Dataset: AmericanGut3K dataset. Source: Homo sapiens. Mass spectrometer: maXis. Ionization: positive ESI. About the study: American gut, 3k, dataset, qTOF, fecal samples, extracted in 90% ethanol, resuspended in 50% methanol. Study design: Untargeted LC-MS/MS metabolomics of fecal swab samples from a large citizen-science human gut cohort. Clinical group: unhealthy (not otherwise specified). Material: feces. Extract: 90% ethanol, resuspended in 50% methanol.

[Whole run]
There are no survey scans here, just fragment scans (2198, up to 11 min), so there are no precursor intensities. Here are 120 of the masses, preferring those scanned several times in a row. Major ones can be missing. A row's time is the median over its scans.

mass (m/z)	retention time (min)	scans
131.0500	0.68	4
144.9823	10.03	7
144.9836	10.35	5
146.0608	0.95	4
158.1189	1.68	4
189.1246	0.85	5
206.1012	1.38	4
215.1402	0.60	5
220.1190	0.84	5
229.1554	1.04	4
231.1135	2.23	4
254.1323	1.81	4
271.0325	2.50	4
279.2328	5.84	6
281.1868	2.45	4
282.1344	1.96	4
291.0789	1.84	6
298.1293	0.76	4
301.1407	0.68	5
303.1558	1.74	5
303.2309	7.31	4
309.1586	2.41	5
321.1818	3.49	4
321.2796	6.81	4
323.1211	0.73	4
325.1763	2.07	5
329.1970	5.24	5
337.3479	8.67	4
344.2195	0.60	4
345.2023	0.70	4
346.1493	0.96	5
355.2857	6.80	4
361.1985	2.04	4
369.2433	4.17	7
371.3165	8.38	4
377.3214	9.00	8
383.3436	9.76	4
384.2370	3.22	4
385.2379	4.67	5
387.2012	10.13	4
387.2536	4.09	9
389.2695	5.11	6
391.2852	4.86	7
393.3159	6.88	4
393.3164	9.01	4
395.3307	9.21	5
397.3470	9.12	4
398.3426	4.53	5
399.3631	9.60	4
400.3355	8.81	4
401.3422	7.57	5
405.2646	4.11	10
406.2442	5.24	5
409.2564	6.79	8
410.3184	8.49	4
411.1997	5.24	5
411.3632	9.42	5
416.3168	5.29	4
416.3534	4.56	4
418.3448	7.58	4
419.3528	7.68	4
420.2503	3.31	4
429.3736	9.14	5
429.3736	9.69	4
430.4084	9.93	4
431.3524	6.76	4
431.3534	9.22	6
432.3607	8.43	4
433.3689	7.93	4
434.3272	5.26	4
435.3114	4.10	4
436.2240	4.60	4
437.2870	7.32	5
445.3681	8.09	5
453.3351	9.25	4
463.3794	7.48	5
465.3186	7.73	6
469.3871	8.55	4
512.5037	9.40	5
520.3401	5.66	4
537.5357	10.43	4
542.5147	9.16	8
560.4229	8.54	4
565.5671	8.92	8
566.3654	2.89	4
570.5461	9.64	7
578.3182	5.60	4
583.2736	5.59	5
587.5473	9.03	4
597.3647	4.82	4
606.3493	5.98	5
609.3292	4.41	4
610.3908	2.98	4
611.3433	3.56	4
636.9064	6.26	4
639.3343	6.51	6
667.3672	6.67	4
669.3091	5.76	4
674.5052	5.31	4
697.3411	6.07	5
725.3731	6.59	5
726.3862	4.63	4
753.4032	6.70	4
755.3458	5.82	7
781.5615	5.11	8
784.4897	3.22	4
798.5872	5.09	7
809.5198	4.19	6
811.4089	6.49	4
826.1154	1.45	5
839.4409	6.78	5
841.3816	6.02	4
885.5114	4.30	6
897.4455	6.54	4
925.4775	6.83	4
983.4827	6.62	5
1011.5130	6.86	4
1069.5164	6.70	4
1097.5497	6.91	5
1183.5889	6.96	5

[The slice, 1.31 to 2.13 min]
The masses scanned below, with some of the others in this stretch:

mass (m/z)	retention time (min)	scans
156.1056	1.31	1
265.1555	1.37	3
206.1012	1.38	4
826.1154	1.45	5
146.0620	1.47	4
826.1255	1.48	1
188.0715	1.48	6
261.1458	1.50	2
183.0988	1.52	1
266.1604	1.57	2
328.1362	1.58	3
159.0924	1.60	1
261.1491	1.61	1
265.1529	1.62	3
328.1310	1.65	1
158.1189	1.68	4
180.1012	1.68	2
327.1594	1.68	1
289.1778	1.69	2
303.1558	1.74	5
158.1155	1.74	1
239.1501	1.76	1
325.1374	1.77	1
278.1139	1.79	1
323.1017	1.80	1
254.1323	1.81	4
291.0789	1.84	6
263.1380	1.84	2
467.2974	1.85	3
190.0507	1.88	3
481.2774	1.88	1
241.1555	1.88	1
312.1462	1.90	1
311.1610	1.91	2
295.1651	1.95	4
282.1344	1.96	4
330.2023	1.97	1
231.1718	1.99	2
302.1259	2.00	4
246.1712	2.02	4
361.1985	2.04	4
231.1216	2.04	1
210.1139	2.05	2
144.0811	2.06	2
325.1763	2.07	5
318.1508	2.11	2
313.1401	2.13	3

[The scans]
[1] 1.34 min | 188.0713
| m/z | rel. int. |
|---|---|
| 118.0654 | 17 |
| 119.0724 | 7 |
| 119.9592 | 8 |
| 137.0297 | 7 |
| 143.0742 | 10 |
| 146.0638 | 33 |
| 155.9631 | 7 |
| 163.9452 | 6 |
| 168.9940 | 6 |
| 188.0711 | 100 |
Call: Ion formula C11H10NO2+; adduct and structure open.

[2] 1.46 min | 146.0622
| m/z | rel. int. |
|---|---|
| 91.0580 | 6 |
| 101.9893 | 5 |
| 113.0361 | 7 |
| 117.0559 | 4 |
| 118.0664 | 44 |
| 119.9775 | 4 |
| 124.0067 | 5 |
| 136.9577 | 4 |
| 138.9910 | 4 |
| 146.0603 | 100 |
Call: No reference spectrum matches. No confident formula. Fragments with one fitting formula: 118.0664 C8H8N+.

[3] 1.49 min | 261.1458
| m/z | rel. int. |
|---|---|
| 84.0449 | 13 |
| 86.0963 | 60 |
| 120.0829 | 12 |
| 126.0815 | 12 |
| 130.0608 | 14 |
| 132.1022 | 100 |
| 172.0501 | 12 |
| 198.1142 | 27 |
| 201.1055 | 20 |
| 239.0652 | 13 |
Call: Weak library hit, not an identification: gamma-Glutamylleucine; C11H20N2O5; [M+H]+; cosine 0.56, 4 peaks. Tentative formulas, best first: C11H21N2O5+, score 0.09. Fragments with one fitting formula: 86.0963 C5H12N+, 84.0449 C4H6NO+. Commonly read as 86.0963 (leucine or isoleucine immonium), though other structures fit.

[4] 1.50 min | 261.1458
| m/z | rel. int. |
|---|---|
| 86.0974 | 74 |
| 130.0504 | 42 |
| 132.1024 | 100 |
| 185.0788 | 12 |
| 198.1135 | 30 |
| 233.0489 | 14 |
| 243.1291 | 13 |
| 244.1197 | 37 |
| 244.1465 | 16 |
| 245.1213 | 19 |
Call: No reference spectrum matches. No confident formula. Mass differences fit NH3 to 244.1197, C5H7NO3 to 132.1024. Fragments with one fitting formula: 130.0504 C5H8NO3+, 86.0974 C5H12N+. Commonly read as 86.0974 (leucine or isoleucine immonium), though other structures fit.

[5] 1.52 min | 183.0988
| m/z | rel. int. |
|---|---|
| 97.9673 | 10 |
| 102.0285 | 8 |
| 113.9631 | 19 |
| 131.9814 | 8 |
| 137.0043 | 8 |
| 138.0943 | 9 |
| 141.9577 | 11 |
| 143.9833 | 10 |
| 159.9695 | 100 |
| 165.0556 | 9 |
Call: Likely inorganic or metal-containing ion.

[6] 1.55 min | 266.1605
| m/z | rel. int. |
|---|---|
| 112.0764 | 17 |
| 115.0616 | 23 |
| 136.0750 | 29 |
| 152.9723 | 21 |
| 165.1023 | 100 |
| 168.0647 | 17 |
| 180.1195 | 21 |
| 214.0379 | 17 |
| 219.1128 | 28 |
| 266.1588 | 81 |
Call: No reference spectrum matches. No confident formula.

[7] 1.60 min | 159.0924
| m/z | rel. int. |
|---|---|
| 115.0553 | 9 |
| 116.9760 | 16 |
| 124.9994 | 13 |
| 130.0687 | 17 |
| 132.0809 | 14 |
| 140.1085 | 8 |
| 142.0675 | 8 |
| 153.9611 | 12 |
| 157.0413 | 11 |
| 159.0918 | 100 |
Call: Tentative composition C10H11N2+.

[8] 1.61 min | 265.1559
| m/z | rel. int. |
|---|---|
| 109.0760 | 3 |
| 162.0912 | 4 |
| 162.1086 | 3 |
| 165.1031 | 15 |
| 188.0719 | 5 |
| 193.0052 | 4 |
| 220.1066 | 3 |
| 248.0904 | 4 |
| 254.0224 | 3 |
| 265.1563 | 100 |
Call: Tentative composition C14H21N2O3+. This scan alone may not settle the call.

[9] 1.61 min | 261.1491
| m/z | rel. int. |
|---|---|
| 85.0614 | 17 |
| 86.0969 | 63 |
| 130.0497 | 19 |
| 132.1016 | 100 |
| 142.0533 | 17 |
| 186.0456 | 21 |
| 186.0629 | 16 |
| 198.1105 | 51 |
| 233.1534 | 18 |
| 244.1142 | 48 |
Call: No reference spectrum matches. No confident formula. Fragments with one fitting formula: 86.0969 C5H12N+. Commonly read as 86.0969 (leucine or isoleucine immonium), though other structures fit.

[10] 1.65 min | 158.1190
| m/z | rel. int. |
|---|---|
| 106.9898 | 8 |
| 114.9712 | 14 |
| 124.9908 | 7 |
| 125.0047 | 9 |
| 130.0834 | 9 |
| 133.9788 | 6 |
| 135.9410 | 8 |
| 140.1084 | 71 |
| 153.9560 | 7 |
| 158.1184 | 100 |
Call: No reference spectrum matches. No confident formula. Mass differences fit H2O to 140.1084. Fragments with one fitting formula: 140.1084 C8H14NO+.

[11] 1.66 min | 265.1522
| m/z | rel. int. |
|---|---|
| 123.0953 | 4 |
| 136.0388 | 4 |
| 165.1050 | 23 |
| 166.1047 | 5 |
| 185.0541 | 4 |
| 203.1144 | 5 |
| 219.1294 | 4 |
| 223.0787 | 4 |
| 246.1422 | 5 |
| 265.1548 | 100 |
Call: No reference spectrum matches. No confident formula.

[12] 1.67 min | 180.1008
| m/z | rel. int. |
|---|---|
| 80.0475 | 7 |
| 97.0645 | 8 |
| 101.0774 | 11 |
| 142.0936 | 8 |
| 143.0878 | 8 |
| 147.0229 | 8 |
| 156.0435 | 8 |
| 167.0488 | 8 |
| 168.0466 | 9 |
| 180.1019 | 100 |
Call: Tentative composition C10H14NO2+. This scan alone may not settle the call.

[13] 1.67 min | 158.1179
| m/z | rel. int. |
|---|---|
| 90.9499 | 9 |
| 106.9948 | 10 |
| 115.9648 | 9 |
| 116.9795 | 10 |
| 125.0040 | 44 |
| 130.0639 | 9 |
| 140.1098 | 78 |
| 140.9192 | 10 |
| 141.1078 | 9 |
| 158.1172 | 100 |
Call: Ion formula C8H16NO2+; adduct and structure open. This scan alone may not settle the call.

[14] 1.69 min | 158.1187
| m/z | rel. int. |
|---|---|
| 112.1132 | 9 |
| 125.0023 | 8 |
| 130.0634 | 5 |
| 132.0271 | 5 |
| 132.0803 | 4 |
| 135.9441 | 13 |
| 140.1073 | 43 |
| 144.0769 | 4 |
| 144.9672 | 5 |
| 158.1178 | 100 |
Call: Ion C8H16NO2+, likely [M+H]+ of C8H15NO2; structure open. This scan alone may not settle the call.
Peaks:
- 112.1132 C7H14N+ (CH2O2 lost)
- 140.1073 C8H14NO+ (H2O lost)
- 158.1178 C8H16NO2+ (precursor)
Structure candidates for C8H15NO2 [M+H]+, most likely first:
- 1-[(2S)-2-hydroxypropyl]piperidin-2-one, CC(O)CN1CCCCC1=O, p=0.21
- none of these, p=0.79

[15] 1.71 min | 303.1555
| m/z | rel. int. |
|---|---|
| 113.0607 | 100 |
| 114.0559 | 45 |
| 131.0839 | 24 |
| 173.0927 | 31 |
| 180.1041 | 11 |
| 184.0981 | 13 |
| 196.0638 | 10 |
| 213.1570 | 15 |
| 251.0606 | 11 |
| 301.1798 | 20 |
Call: Tentative composition C13H23N2O6+.
Peaks:
- 113.0607 C6H9O2+
- 114.0559 C5H8NO2+
- 173.0927 C7H13N2O3+
- 184.0981 C9H14NO3+

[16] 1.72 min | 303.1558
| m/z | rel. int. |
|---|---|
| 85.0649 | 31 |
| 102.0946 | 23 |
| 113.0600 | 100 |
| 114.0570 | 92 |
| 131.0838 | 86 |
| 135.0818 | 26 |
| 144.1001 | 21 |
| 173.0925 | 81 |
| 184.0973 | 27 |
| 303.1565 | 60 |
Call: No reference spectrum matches. No confident formula. Fragments with one fitting formula: 173.0925 C7H13N2O3+, 135.0818 C9H11O+.

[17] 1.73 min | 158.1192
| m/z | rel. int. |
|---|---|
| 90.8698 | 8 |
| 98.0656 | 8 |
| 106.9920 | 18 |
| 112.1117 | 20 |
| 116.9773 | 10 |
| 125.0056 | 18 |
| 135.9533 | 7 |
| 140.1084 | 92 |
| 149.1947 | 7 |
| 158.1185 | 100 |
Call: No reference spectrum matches. No confident formula. Mass differences fit H2O to 140.1084. Fragments with one fitting formula: 140.1084 C8H14NO+.

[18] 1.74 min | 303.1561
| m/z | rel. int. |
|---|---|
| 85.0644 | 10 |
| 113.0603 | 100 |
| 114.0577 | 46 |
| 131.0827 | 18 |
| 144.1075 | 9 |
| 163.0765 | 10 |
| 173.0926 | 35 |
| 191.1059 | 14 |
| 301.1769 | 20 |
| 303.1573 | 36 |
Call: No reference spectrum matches. Tentative formulas, best first: C10H25N4NaO3P+, score 0.17. Fragments with one fitting formula: 173.0926 C7H13N2O3+.

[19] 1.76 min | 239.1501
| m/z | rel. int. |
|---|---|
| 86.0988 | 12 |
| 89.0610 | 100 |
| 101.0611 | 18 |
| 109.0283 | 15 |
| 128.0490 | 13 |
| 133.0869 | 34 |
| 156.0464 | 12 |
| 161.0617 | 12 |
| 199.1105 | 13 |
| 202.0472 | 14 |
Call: [M+H]+ of C10H22O6; a weak lead is pentaethylene glycol, OCCOCCOCCOCCOCCO or something close to it.
Peaks:
- 89.0610 C4H9O2+
- 101.0611 C5H9O2+
- 109.0283 C6H5O2+
- 133.0869 C6H13O3+
Structure candidates for C10H22O6 [M+H]+, most likely first:
- pentaethylene glycol, OCCOCCOCCOCCOCCO, p=0.43
- 4-[2-[2-(2-hydroxyethoxy)ethoxy]ethoxy]butane-1,3-diol, OCCOCCOCCOCC(O)CCO, p=0.03
- none of these, p=0.54

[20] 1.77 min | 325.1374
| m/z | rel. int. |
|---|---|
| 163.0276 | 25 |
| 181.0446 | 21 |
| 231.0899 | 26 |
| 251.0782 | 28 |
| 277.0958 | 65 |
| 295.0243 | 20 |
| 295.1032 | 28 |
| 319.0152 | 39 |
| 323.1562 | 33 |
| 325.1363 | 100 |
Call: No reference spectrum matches. No confident formula.

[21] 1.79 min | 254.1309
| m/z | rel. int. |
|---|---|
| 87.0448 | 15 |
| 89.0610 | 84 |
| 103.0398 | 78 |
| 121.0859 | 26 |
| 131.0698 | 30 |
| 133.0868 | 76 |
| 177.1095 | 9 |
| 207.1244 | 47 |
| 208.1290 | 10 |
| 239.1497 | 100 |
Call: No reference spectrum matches. No confident formula.

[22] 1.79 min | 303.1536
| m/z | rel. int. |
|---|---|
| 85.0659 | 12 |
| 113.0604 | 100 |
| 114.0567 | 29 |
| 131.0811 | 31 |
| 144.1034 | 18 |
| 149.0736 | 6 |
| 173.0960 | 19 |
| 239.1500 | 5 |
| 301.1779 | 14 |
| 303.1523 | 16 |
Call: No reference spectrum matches. No confident formula. Fragments with one fitting formula: 144.1034 C7H14NO2+, 85.0659 C5H9O+.

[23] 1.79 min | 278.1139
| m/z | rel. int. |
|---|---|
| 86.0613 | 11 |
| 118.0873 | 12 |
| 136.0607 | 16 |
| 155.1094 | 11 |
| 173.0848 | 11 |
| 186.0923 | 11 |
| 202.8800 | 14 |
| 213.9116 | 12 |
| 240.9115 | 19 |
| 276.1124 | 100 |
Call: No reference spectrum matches. No confident formula. Fragments with one fitting formula: 118.0873 C5H12NO2+, 86.0613 C4H8NO+.

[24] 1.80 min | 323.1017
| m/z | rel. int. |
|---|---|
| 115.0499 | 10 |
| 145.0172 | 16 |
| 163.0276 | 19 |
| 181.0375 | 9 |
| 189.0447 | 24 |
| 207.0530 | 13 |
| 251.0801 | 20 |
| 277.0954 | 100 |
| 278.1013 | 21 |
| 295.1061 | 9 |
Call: Tentative composition C18H15N2O4+. This scan alone may not settle the call.

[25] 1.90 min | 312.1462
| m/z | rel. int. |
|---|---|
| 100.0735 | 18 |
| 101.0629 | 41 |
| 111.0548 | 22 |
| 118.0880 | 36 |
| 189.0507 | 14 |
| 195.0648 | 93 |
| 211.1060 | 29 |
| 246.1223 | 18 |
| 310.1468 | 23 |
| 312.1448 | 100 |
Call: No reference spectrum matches. No confident formula.

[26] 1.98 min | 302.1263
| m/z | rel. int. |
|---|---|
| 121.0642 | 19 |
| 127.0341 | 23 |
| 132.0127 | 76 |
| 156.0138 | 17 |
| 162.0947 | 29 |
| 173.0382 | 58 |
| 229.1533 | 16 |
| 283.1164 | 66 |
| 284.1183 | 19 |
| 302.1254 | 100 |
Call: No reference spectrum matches. No confident formula.

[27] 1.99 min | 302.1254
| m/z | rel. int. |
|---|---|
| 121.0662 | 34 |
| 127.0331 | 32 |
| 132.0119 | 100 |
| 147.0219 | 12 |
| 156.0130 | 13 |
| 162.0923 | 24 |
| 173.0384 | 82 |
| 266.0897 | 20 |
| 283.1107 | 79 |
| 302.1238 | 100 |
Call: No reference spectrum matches. No confident formula. Fragments with one fitting formula: 121.0662 C8H9O+.

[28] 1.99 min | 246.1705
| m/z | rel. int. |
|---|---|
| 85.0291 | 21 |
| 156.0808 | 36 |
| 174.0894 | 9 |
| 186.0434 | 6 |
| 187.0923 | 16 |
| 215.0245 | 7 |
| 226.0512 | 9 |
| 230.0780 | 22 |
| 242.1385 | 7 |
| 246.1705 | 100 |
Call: Tentative composition C12H24NO4+.

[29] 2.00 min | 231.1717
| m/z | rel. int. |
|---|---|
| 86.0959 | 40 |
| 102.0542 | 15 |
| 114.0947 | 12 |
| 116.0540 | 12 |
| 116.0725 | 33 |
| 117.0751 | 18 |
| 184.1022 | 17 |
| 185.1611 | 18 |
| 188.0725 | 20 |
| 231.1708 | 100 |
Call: Ion formula C11H23N2O3+; adduct and structure open. This scan alone may not settle the call.

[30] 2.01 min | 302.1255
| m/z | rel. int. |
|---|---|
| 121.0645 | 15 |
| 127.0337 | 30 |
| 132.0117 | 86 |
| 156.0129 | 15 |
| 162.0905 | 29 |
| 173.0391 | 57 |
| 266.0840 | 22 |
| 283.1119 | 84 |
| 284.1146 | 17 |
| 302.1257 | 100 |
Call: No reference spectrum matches. No confident formula.

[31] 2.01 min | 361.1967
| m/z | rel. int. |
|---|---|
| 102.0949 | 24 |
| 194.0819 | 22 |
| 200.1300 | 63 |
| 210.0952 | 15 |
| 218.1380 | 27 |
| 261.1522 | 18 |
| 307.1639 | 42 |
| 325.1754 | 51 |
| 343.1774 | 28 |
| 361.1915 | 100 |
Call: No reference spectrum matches. No confident formula. Mass differences fit 2 H2O to 325.1754.

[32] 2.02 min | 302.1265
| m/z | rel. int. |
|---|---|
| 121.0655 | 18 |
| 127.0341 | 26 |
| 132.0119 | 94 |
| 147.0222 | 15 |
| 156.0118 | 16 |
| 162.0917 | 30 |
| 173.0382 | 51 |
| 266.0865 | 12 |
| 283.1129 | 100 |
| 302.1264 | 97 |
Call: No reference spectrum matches. No confident formula.

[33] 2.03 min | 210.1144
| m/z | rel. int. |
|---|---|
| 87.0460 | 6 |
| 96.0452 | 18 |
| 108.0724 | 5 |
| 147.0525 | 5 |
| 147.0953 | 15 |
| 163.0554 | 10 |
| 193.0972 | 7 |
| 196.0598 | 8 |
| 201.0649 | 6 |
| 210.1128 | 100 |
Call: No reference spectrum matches. No confident formula. Fragments with one fitting formula: 96.0452 C5H6NO+.

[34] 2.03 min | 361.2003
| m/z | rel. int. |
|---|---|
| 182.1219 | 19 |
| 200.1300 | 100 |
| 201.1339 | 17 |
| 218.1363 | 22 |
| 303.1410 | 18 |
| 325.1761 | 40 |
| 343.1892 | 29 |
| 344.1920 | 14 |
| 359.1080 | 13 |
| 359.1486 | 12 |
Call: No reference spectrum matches. No confident formula.

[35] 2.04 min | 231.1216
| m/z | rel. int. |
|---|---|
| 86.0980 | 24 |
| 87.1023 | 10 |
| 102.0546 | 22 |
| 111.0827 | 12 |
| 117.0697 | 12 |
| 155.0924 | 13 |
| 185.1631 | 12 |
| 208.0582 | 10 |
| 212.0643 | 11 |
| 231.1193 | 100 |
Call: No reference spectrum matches. No confident formula. Fragments with one fitting formula: 117.0697 C9H9+.

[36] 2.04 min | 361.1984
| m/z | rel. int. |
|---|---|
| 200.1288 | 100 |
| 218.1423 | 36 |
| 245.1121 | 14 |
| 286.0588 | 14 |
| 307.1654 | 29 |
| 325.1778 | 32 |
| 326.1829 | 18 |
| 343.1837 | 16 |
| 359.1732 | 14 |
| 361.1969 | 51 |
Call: Tentative composition C16H29N2O7+. This scan alone may not settle the call.
Peaks:
- 200.1288 C10H18NO3+
- 218.1423 C13H18N2O+•
- 307.1654 C16H23N2O4+ (3 H2O lost)
- 325.1778 C16H25N2O5+ (2 H2O lost)
- 361.1969 C16H29N2O7+ (precursor)

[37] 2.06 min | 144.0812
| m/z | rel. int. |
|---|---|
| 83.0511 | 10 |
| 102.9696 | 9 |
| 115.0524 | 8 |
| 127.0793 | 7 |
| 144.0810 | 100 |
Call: Tentative composition C10H10N+.

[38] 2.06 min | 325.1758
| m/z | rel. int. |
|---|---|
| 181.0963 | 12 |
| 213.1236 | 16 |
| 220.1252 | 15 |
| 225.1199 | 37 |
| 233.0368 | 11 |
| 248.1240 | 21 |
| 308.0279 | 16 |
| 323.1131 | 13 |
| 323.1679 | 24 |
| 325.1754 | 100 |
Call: Tentative composition C16H25N2O5+. This scan alone may not settle the call.

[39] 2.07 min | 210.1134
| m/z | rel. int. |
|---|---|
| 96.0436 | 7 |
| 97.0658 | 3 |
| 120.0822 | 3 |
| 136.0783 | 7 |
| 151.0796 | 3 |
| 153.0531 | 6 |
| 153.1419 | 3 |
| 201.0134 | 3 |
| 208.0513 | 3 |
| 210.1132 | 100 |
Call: Tentative composition C11H16NO3+.

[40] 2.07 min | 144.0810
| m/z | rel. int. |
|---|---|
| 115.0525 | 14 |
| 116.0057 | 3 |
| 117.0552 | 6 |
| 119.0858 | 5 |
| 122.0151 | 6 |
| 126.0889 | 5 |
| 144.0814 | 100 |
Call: Tentative composition C10H10N+.

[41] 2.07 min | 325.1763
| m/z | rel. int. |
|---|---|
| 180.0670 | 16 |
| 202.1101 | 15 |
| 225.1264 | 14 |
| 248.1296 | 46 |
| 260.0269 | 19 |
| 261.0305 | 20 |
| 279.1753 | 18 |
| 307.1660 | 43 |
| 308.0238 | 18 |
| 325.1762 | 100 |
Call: Tentative composition C16H25N2O5+.

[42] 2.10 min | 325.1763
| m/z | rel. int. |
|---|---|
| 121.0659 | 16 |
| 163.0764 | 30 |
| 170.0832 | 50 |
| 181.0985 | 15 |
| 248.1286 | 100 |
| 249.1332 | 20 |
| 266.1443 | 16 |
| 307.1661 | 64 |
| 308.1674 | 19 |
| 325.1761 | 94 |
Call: Tentative composition C16H25N2O5+.
Peaks:
- 121.0659 C8H9O+
- 163.0764 C10H11O2+
- 181.0985 C9H13N2O2+
- 248.1286 C14H18NO3+ (C2H7NO2 lost)
- 307.1661 C16H23N2O4+ (H2O lost)
- 325.1761 C16H25N2O5+ (precursor)

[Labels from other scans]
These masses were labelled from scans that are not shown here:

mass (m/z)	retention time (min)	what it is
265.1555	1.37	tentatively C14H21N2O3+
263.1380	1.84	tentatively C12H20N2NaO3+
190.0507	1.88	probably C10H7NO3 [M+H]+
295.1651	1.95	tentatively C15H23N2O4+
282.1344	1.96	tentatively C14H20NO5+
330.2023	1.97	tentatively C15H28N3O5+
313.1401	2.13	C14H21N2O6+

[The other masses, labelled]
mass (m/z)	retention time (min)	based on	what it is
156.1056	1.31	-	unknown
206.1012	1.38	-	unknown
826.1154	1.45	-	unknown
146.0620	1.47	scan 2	unknown
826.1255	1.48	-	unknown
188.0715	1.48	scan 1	probably C11H10NO2+
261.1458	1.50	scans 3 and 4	unknown
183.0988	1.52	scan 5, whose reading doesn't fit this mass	unknown
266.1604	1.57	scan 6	unknown
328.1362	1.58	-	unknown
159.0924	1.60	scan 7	tentatively C10H11N2+
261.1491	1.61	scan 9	unknown
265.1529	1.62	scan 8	tentatively C14H21N2O3+
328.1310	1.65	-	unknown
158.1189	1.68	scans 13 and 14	probably C8H15NO2 [M+H]+
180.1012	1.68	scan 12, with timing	tentatively C10H14NO2+, though it may just be [M+Na]+ of the molecule that gives 158.1189 (C8H15NO2)
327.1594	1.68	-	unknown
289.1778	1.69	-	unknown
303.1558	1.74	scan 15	tentatively C13H23N2O6+
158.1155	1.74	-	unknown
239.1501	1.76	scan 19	tentatively pentaethylene glycol or an isomer, C10H22O6 [M+H]+, usually a lab contaminant
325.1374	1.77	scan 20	unknown
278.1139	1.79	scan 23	unknown
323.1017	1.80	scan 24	tentatively C18H15N2O4+
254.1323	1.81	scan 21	unknown
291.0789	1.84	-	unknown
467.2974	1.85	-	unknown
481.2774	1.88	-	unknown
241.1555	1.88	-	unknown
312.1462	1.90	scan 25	unknown
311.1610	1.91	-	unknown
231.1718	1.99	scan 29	probably C11H23N2O3+
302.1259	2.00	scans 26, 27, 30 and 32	unknown
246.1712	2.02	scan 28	tentatively C12H24NO4+
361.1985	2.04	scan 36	tentatively C16H29N2O7+
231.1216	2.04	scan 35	unknown
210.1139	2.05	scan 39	tentatively C11H16NO3+
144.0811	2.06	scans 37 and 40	tentatively C10H10N+
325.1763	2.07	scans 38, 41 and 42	tentatively C16H25N2O5+
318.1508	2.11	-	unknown